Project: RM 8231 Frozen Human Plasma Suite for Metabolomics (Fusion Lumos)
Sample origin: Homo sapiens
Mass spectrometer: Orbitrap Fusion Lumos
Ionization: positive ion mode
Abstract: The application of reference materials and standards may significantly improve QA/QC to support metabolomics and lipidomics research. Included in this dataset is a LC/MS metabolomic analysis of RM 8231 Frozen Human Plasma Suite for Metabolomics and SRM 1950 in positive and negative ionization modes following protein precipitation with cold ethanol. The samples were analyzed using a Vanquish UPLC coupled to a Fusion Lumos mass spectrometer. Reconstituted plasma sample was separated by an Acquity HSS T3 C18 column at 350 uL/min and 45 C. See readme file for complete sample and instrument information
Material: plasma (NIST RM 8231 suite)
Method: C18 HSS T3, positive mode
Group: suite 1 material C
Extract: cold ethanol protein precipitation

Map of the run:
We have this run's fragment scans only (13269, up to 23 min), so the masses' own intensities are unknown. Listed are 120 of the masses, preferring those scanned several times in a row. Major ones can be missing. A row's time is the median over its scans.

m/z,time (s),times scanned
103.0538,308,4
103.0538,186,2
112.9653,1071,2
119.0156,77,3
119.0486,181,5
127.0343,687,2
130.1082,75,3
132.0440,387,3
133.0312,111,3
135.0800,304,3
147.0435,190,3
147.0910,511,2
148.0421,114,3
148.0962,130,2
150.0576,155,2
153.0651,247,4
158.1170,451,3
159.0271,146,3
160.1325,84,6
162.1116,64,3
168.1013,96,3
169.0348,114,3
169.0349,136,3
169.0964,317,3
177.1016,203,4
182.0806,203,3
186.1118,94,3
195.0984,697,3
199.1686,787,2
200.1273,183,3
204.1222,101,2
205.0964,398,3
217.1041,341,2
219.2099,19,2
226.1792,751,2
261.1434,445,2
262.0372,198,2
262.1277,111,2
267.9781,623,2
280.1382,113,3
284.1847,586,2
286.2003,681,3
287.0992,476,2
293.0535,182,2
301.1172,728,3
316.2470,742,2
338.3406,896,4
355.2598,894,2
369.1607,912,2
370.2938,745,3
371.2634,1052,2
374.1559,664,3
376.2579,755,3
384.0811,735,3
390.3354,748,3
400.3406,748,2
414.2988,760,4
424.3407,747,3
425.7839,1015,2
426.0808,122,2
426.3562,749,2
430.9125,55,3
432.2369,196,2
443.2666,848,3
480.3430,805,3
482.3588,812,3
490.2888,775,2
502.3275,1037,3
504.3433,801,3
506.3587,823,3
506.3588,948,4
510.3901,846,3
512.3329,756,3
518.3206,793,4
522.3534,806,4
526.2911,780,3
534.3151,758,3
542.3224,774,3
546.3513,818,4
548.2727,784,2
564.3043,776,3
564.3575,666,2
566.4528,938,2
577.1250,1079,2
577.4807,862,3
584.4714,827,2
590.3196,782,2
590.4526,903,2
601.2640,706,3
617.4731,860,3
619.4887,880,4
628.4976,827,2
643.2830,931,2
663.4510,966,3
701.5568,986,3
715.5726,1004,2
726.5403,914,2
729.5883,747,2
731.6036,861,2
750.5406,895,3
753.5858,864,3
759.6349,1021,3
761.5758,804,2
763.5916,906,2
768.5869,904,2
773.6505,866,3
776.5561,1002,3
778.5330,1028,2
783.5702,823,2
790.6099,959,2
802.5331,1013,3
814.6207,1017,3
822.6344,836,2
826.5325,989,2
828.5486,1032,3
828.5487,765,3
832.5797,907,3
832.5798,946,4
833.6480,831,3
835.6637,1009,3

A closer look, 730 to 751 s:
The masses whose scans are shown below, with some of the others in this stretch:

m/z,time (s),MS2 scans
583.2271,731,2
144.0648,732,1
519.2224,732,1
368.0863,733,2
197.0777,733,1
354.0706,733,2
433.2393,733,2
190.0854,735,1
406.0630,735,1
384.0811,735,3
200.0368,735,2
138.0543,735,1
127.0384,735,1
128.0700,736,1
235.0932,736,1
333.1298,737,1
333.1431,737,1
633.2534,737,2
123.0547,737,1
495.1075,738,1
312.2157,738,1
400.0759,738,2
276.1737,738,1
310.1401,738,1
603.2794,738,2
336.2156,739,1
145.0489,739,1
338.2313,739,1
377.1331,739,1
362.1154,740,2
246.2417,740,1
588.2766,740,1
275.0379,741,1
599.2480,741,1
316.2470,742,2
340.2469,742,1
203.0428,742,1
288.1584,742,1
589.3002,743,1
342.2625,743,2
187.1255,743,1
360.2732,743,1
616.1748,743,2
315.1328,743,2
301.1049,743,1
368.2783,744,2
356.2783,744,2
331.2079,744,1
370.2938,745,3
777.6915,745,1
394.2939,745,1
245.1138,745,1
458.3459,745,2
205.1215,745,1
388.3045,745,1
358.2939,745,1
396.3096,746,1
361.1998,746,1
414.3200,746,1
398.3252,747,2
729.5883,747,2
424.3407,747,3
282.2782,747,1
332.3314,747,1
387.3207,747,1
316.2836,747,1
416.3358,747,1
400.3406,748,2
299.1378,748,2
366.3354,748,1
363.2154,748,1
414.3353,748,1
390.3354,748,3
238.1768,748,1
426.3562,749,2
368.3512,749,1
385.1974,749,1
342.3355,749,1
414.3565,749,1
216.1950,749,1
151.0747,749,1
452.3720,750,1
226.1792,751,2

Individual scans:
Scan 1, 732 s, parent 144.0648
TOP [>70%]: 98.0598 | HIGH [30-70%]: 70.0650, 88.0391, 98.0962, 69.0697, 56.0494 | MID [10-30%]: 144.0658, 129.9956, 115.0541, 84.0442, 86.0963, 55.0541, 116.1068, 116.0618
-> The ion is C6H10NO3+.
Peak assignments:
  55.0541 C4H7+
  56.0494 C3H6N+
  69.0697 C5H9+
  70.0650 C4H8N+
  84.0442 C4H6NO+
  88.0391 C3H6NO2+
  98.0598 C5H8NO+
  144.0658 C6H10NO3+ (precursor)

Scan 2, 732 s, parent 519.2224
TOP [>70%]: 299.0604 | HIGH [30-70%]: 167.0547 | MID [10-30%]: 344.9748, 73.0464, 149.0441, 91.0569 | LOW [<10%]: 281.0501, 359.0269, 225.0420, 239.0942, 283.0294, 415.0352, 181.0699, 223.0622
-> Reads as siloxane background ion.

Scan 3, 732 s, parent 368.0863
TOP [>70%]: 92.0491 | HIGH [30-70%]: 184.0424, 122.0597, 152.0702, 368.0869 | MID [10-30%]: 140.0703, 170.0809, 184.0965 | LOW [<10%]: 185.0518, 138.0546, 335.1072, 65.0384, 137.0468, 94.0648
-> Neutral formula C16H15F2N3O3S ([M+H]+); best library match Pantoprazole sulfide, SMILES FC(F)Oc1ccc2[nH]c(SCc3nccc(OC)c3OC)nc2c1.
Peak assignments:
  184.0424 C5H11FNO3S+
  368.0869 C16H16F2N3O3S+ (precursor)

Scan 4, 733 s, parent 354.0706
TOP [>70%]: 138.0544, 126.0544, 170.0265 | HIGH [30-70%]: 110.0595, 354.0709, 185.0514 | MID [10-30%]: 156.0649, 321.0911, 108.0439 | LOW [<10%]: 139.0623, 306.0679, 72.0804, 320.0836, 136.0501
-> Putatively 4'-O-Demethyl pantoprazole sulfide (C15H13F2N3O3S, [M+H]+): COc1c(CSc2nc3ccc(OC(F)F)cc3[nH]2)[nH]ccc1=O.
Peak assignments:
  185.0514 C8H7F2N2O+
  306.0679 C14H13FN3O2S+
  354.0709 C15H14F2N3O3S+ (precursor)

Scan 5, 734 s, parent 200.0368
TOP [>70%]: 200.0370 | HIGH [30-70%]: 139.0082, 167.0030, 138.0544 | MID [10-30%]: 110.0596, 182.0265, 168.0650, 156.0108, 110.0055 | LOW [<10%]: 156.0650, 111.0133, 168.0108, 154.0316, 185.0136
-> The ion is C8H10NO3S+.
Peak assignments:
  110.0055 C5H4NS+
  110.0596 C6H8NO+
  111.0133 C5H5NS+•
  138.0544 C7H8NO2+
  139.0082 C6H5NOS+•
  154.0316 C7H8NOS+
  156.0108 C6H6NO2S+
  156.0650 C7H10NO3+
  167.0030 C7H5NO2S+•
  168.0108 C7H6NO2S+
  168.0650 C8H10NO3+
  182.0265 C8H8NO2S+
  200.0370 C8H10NO3S+ (precursor)

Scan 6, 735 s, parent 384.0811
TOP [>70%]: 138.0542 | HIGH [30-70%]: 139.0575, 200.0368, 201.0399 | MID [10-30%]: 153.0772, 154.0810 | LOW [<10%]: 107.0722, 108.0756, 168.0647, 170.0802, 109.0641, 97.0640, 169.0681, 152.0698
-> Level 3: C16H15F2N3O4S | [M+H]+ | Pantoprazole or isomer | c1cc(OC(F)F)cc2nc([S+]([O-])Cc3nccc(OC)c3OC)[nH]c12.
Peak assignments:
  153.0772 C8H11NO2+•

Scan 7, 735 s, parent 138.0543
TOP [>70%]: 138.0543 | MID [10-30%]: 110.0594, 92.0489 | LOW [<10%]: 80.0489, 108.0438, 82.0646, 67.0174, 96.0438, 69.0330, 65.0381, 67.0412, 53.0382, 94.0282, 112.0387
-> The ion is C7H8NO2+.
Peak assignments:
  53.0382 C4H5+
  65.0381 C5H5+
  67.0174 C4H3O+
  69.0330 C4H5O+
  80.0489 C5H6N+
  82.0646 C5H8N+
  92.0489 C6H6N+
  94.0282 C5H4NO+
  96.0438 C5H6NO+
  108.0438 C6H6NO+
  110.0594 C6H8NO+
  112.0387 C5H6NO2+
  138.0543 C7H8NO2+ (precursor)

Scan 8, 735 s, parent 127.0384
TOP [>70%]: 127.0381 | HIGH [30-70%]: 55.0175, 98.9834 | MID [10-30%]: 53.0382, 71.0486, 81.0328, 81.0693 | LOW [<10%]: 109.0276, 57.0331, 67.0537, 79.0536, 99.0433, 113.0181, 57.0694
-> The ion is C6H7O3+.
Peak assignments:
  53.0382 C4H5+
  55.0175 C3H3O+
  57.0331 C3H5O+
  71.0486 C4H7O+
  81.0328 C5H5O+
  99.0433 C5H7O2+
  109.0276 C6H5O2+
  127.0381 C6H7O3+ (precursor)

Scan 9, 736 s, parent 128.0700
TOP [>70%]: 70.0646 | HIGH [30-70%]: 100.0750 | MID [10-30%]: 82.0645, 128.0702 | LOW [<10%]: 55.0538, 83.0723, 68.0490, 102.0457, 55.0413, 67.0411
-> The ion is C6H10NO2+.
Peak assignments:
  55.0538 C4H7+
  70.0646 C4H8N+
  82.0645 C5H8N+
  100.0750 C5H10NO+
  128.0702 C6H10NO2+ (precursor)

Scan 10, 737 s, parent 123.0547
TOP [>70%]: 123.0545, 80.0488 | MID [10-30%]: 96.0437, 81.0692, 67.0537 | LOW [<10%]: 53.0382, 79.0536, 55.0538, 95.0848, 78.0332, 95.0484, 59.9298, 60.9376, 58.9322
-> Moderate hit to Nicotinamide, NC(=O)c1cccnc1; C6H6N2O as [M+H]+. The formula is firmer than the structure. Alternative with the same formula: Isonicotinamide (NC(=O)c1ccncc1).
Peak assignments:
  53.0382 C4H5+
  78.0332 C5H4N+
  80.0488 C5H6N+
  96.0437 C5H6NO+
  123.0545 C6H7N2O+ (precursor)

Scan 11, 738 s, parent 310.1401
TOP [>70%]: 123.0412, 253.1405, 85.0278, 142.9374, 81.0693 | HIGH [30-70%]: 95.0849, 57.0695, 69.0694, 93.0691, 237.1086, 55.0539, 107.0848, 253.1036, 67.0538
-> [M+Na]+ of C17H21NO3; a weak lead is Feruperin, COc1cc(C=CC=CC(=O)N2CCCCC2)ccc1O or something close to it. Another ion of the same compound would help confirm this.
Peak assignments:
  55.0539 C4H7+
  57.0695 C4H9+
  67.0538 C5H7+
  69.0694 C5H9+
  81.0693 C6H9+
  85.0278 C4H5O2+
  93.0691 C7H9+
  95.0849 C7H11+
  107.0848 C8H11+
  123.0412 C5H8NaO2+

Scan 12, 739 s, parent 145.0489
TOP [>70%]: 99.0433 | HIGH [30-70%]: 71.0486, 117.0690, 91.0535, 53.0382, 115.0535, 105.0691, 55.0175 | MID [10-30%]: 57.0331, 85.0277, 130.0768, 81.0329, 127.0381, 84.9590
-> The ion is C6H9O4+.
Peak assignments:
  53.0382 C4H5+
  55.0175 C3H3O+
  57.0331 C3H5O+
  71.0486 C4H7O+
  81.0329 C5H5O+
  85.0277 C4H5O2+
  99.0433 C5H7O2+
  127.0381 C6H7O3+

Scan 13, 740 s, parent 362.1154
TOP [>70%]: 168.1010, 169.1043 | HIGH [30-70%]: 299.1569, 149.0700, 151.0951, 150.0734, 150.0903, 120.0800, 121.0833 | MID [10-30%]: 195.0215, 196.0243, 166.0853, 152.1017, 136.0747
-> Omeprazole sulfone, COc1ccc2nc(S(=O)(=O)Cc3ncc(C)c(OC)c3C)[nH]c2c1 or a close isomer (C17H19N3O4S, [M+H]+).
Ranked candidates for C17H19N3O4S [M+H]+:
  46% Omeprazole sulfone, COc1ccc2nc(S(=O)(=O)Cc3ncc(C)c(OC)c3C)[nH]c2c1
  5% COc1ccc2nc([S+]([O-])Cc3c(C)c(OC)c(C)c[n+]3[O-])[nH]c2c1
  49% other
Peak assignments:
  120.0800 C8H10N+
  136.0747 C8H10NO+
  149.0700 C8H9N2O+
  150.0903 C9H12NO+
  166.0853 C9H12NO2+
  168.1010 C9H14NO2+

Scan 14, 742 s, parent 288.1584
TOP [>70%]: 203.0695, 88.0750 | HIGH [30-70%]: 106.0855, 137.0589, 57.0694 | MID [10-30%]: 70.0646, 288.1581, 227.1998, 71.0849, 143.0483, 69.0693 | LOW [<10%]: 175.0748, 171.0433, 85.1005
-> Elutes with scan 11, and together they fit one molecule, C17H21NO3, as [M+Na]+ there and [M+H]+ here. Likely Feruperin, COc1cc(C=CC=CC(=O)N2CCCCC2)ccc1O or a close isomer (C17H21NO3, [M+H]+). A better scan would help confirm this.
Ranked candidates for C17H21NO3 [M+H]+:
  43% Feruperin, COc1cc(C=CC=CC(=O)N2CCCCC2)ccc1O
  3% COc1cc(C=CC=CC(=O)NCC=C(C)C)ccc1O
  54% other
Peak assignments:
  57.0694 C4H9+
  69.0693 C5H9+
  70.0646 C4H8N+
  71.0849 C5H11+
  85.1005 C6H13+
  88.0750 C4H10NO+
  106.0855 C4H12NO2+
  137.0589 C8H9O2+
  143.0483 C10H7O+
  171.0433 C11H7O2+
  175.0748 C11H11O2+
  203.0695 C12H11O3+
  288.1581 C17H22NO3+ (precursor)

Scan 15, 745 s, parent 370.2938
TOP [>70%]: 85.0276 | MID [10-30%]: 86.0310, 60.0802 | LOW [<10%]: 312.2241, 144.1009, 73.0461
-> CAR 14:1, C21H39NO4, [M+H]+; acylcarnitine by its class-specific fragments. Double-bond position and branching are not determined.
Peak assignments:
  60.0802 C3H10N+
  85.0276 C4H5O2+

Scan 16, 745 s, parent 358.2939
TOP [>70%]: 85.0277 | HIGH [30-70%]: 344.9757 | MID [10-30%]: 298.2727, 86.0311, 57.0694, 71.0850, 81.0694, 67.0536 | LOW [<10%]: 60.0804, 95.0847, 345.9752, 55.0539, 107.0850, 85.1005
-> The ion is C20H40NO4+. Likely class: Fatty Acyls.
Peak assignments:
  55.0539 C4H7+
  57.0694 C4H9+
  60.0804 C3H10N+
  67.0536 C5H7+
  71.0850 C5H11+
  81.0694 C6H9+
  85.0277 C4H5O2+
  85.1005 C6H13+
  95.0847 C7H11+
  107.0850 C8H11+
  298.2727 C18H36NO2+

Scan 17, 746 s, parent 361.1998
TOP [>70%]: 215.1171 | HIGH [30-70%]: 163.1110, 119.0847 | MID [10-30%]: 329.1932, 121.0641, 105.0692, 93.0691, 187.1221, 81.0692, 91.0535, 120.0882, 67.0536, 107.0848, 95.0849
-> Fragments with one fitting formula: 163.1110 C11H15O+, 121.0641 C8H9O+, 119.0847 C9H11+, 107.0848 C8H11+, 105.0692 C8H9+, 95.0849 C7H11+, 93.0691 C7H9+, 91.0535 C7H7+, 81.0692 C6H9+, 67.0536 C5H7+.

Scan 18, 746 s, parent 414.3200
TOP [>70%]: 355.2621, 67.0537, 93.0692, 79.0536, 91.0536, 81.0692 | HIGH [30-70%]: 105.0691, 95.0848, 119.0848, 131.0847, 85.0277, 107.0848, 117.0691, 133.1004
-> acylcarnitine; CAR 16:1;O; C23H43NO5; [M+H]+. The places of the oxygens and of any double bond are not determined.
Peak assignments:
  67.0537 C5H7+
  79.0536 C6H7+
  81.0692 C6H9+
  85.0277 C4H5O2+
  91.0536 C7H7+
  93.0692 C7H9+
  95.0848 C7H11+
  105.0691 C8H9+
  107.0848 C8H11+
  117.0691 C9H9+
  119.0848 C9H11+
  131.0847 C10H11+
  133.1004 C10H13+

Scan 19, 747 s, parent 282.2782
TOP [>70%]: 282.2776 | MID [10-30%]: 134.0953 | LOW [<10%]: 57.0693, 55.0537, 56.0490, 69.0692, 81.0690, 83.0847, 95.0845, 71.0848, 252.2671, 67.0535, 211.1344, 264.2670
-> The ion is C18H36NO+.
Peak assignments:
  55.0537 C4H7+
  56.0490 C3H6N+
  57.0693 C4H9+
  67.0535 C5H7+
  69.0692 C5H9+
  71.0848 C5H11+
  81.0690 C6H9+
  83.0847 C6H11+
  95.0845 C7H11+
  252.2671 C17H34N+
  264.2670 C18H34N+
  282.2776 C18H36NO+ (precursor)

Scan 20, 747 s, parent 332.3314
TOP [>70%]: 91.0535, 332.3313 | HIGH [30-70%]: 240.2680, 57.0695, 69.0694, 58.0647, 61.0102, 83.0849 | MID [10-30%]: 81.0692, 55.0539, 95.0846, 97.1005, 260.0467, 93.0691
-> Fragments with one fitting formula: 97.1005 C7H13+, 95.0846 C7H11+, 93.0691 C7H9+, 91.0535 C7H7+, 83.0849 C6H11+, 81.0692 C6H9+, 69.0694 C5H9+, 58.0647 C3H8N+, 57.0695 C4H9+, 55.0539 C4H7+.

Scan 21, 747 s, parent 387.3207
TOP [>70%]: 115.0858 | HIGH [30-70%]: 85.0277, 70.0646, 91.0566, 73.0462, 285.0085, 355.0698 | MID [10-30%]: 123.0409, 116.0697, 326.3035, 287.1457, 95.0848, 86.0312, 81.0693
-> [M+H]+ of C21H42N2O4; a weak lead is 3-hydroxyhexadecanoyl ornithine, CCCCCCCCCCCCCC(O)CC(=O)NC(CCCN)C(=O)O or something close to it. A better scan would help confirm this.
Peak assignments:
  70.0646 C4H8N+
  81.0693 C6H9+
  85.0277 C4H5O2+
  95.0848 C7H11+
  115.0858 C5H11N2O+
  116.0697 C5H10NO2+
  326.3035 C20H40NO2+

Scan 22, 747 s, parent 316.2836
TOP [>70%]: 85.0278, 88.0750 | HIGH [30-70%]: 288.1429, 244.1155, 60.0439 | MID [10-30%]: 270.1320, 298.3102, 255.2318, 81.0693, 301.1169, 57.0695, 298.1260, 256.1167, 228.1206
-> The ion is C18H38NO3+.
Peak assignments:
  57.0695 C4H9+
  81.0693 C6H9+
  85.0278 C4H5O2+

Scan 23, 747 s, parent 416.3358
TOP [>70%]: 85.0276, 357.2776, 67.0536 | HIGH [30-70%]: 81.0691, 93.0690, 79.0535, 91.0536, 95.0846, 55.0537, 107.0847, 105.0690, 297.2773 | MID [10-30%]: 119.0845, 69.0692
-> Level 3: CAR 16:0;O | C23H45NO5 | [M+H]+. Only the carbons, unsaturation and extra oxygens of the chain are known.
Peak assignments:
  55.0537 C4H7+
  67.0536 C5H7+
  69.0692 C5H9+
  79.0535 C6H7+
  81.0691 C6H9+
  85.0276 C4H5O2+
  91.0536 C7H7+
  93.0690 C7H9+
  95.0846 C7H11+
  105.0690 C8H9+
  107.0847 C8H11+
  119.0845 C9H11+
  297.2773 C19H37O2+

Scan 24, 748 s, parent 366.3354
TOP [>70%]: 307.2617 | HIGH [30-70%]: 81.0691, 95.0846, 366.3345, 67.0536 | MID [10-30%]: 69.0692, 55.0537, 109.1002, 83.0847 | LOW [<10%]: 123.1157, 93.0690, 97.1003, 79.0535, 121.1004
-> A weak lead: FA 18:2 ester of choline, C23H44NO2, [M]+.
Peak assignments:
  55.0537 C4H7+
  67.0536 C5H7+
  69.0692 C5H9+
  79.0535 C6H7+
  81.0691 C6H9+
  83.0847 C6H11+
  93.0690 C7H9+
  95.0846 C7H11+
  97.1003 C7H13+
  109.1002 C8H13+
  123.1157 C9H15+
  307.2617 C20H35O2+
  366.3345 C23H44NO2+ (precursor)

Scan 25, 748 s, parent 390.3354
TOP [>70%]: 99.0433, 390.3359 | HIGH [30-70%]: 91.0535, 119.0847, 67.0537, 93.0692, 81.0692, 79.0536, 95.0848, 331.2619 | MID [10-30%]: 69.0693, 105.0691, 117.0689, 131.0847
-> Probably FA 20:4 ester of choline, C25H44NO2, as [M]+.
Peak assignments:
  67.0537 C5H7+
  69.0693 C5H9+
  79.0536 C6H7+
  81.0692 C6H9+
  91.0535 C7H7+
  93.0692 C7H9+
  95.0848 C7H11+
  99.0433 C5H7O2+
  105.0691 C8H9+
  117.0689 C9H9+
  119.0847 C9H11+
  131.0847 C10H11+
  390.3359 C25H44NO2+ (precursor)

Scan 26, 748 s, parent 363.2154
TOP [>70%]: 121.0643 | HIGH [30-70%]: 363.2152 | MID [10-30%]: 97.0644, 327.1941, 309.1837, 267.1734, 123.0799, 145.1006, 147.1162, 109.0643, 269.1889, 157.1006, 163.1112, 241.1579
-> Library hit: Hydrocortisone; C21H30O5; [M+H]+; CC12CCC(=O)C=C1CCC1C2C(O)CC2(C)C1CCC2(O)C(=O)CO.
Peak assignments:
  97.0644 C6H9O+
  109.0643 C7H9O+
  121.0643 C8H9O+
  123.0799 C8H11O+
  145.1006 C11H13+
  147.1162 C11H15+
  157.1006 C12H13+
  163.1112 C11H15O+
  241.1579 C17H21O+
  269.1889 C19H25O+
  327.1941 C21H27O3+
  363.2152 C21H31O5+ (precursor)

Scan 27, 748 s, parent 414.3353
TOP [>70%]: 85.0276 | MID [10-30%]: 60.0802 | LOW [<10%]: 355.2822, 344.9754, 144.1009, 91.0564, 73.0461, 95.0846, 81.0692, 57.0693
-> Ranked ion formulas (unconfirmed): C27H44NO2+ 0.77. If right, neutral C27H43NO2, [M+H]+. Under C27H44NO2+: fragment formulas: 85.0276 C4H5O2+, 60.0802 C3H10N+.

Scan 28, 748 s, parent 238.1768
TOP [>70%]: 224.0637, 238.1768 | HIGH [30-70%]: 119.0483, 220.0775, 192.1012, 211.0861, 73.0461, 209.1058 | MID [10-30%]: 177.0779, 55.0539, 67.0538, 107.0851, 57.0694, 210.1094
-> The ion is C12H25NNaO2+. Another ion of the same compound would help confirm this.

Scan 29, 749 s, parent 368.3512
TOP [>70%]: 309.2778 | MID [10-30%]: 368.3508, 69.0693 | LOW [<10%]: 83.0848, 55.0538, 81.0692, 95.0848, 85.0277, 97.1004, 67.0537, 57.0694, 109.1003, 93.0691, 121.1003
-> The ion is C23H46NO2+.

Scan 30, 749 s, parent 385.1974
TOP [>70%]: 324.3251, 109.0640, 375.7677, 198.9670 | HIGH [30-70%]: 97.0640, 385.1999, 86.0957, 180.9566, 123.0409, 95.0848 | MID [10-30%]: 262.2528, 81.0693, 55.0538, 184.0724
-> Elutes with scan 26, and together they fit one molecule, C21H30O5, as [M+H]+ there and [M+Na]+ here. Going by this scan only: Fragments with one fitting formula: 109.0640 C7H9O+, 97.0640 C6H9O+, 95.0848 C7H11+, 86.0957 C5H12N+, 81.0693 C6H9+, 55.0538 C4H7+.

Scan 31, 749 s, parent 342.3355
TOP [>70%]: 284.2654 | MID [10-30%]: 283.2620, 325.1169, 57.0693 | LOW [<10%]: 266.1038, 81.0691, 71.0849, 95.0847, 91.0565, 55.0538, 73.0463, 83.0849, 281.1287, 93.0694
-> The ion is C21H44NO2+. Much of the strong signal is not assigned to this ion.

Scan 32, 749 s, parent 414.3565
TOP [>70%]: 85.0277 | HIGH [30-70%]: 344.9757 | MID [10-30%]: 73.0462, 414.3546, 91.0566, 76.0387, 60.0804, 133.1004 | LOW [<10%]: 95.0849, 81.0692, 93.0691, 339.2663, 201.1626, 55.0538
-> Fragments with one fitting formula: 133.1004 C10H13+, 95.0849 C7H11+, 93.0691 C7H9+, 85.0277 C4H5O2+, 81.0692 C6H9+, 76.0387 C2H6NO2+, 60.0804 C3H10N+, 55.0538 C4H7+.

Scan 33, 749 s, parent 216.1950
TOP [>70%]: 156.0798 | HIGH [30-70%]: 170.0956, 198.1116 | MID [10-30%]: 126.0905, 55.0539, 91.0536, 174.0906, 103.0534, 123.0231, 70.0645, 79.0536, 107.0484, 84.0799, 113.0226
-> The ion is C12H26NO2+. A better scan would help confirm this. Much of the strong signal is not assigned to this ion.

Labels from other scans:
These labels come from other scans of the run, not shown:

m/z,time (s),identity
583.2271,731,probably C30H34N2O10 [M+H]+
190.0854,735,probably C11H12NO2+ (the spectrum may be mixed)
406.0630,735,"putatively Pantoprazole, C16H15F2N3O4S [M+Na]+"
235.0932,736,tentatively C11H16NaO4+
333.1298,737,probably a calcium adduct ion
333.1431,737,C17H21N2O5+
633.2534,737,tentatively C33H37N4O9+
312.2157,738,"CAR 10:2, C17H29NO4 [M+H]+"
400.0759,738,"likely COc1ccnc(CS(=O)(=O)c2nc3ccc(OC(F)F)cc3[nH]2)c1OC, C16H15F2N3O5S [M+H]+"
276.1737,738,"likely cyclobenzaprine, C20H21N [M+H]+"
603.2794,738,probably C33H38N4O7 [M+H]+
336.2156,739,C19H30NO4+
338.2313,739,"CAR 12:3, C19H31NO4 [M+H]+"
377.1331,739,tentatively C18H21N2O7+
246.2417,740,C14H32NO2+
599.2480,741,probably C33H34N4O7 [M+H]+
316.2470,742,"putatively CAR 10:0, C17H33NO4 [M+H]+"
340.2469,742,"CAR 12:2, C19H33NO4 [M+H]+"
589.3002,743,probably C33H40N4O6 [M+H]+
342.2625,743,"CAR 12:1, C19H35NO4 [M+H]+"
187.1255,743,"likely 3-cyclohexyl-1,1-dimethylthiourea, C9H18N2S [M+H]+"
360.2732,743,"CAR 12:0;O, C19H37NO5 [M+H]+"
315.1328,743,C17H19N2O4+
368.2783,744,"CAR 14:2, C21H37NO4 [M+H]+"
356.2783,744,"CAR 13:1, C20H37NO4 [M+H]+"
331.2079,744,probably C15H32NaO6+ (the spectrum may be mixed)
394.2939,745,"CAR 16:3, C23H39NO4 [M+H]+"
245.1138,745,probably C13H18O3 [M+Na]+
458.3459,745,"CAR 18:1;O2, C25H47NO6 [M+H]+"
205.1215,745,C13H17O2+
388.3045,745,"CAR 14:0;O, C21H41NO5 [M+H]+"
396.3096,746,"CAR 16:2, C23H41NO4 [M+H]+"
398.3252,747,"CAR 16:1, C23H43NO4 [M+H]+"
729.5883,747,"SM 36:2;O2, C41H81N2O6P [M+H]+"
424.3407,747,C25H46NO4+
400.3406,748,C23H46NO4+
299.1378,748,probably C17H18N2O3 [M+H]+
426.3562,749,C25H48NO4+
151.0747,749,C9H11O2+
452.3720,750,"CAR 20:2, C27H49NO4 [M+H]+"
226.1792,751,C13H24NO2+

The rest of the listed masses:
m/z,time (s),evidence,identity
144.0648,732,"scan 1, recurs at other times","C6H10NO3+ (perhaps background, or a peak's tail)"
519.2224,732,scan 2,probably a siloxane background ion
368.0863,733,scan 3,"putatively Pantoprazole sulfide, C16H15F2N3O3S [M+H]+"
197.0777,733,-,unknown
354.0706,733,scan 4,"putatively 4'-O-Demethyl pantoprazole sulfide, C15H13F2N3O3S [M+H]+"
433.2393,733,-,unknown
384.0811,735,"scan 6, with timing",probably [M+H]+ of the molecule that gives 406.0630 (putatively Pantoprazole)
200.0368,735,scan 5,C8H10NO3S+
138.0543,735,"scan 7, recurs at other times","C7H8NO2+ (perhaps background, or a peak's tail)"
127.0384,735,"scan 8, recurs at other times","C6H7O3+ (perhaps background, or a peak's tail)"
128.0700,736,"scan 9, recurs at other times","C6H10NO2+ (perhaps background, or a peak's tail)"
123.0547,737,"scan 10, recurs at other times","tentatively Nicotinamide or an isomer, C6H6N2O [M+H]+ (perhaps background, or a peak's tail)"
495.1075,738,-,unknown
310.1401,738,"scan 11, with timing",probably [M+Na]+ of the molecule that gives 288.1584 (likely Feruperin or an isomer)
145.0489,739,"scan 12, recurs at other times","C6H9O4+ (perhaps background, or a peak's tail)"
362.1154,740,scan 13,"Omeprazole sulfone or an isomer, C17H19N3O4S [M+H]+"
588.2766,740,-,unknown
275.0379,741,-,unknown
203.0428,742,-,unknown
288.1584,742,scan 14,"likely Feruperin or an isomer, C17H21NO3 [M+H]+"
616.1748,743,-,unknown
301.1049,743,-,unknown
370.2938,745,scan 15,"CAR 14:1, C21H39NO4 [M+H]+"
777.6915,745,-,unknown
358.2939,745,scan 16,C20H40NO4+
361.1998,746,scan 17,unknown
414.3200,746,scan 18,"CAR 16:1;O, C23H43NO5 [M+H]+"
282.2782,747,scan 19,C18H36NO+
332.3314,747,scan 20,unknown
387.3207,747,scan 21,"tentatively 3-hydroxyhexadecanoyl ornithine or an isomer, C21H42N2O4 [M+H]+"
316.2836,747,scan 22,C18H38NO3+
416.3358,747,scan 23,"CAR 16:0;O, C23H45NO5 [M+H]+"
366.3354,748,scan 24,"tentatively FA 18:2 ester of choline, C23H44NO2 [M]+"
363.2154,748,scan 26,"putatively Hydrocortisone, C21H30O5 [M+H]+"
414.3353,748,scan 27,unknown
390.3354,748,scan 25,"likely FA 20:4 ester of choline, C25H44NO2 [M]+"
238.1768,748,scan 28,probably C12H25NNaO2+
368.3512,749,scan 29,probably C23H46NO2+
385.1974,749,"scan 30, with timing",probably [M+Na]+ of the molecule that gives 363.2154 (putatively Hydrocortisone)
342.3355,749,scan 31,probably C21H44NO2+ (the spectrum may be mixed)
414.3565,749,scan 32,unknown
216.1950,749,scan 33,probably C12H26NO2+ (the spectrum may be mixed)

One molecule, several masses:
- At 735 s, 2 masses probably come from one molecule, putatively Pantoprazole (C16H15F2N3O4S): 406.0630 [M+Na]+ and 384.0811 [M+H]+.
- At 742 s, 2 masses probably come from one molecule, likely Feruperin or an isomer (C17H21NO3): 288.1584 [M+H]+ and 310.1401 [M+Na]+.
- At 748 s, 2 masses probably come from one molecule, putatively Hydrocortisone (C21H30O5): 363.2154 [M+H]+ and 385.1974 [M+Na]+.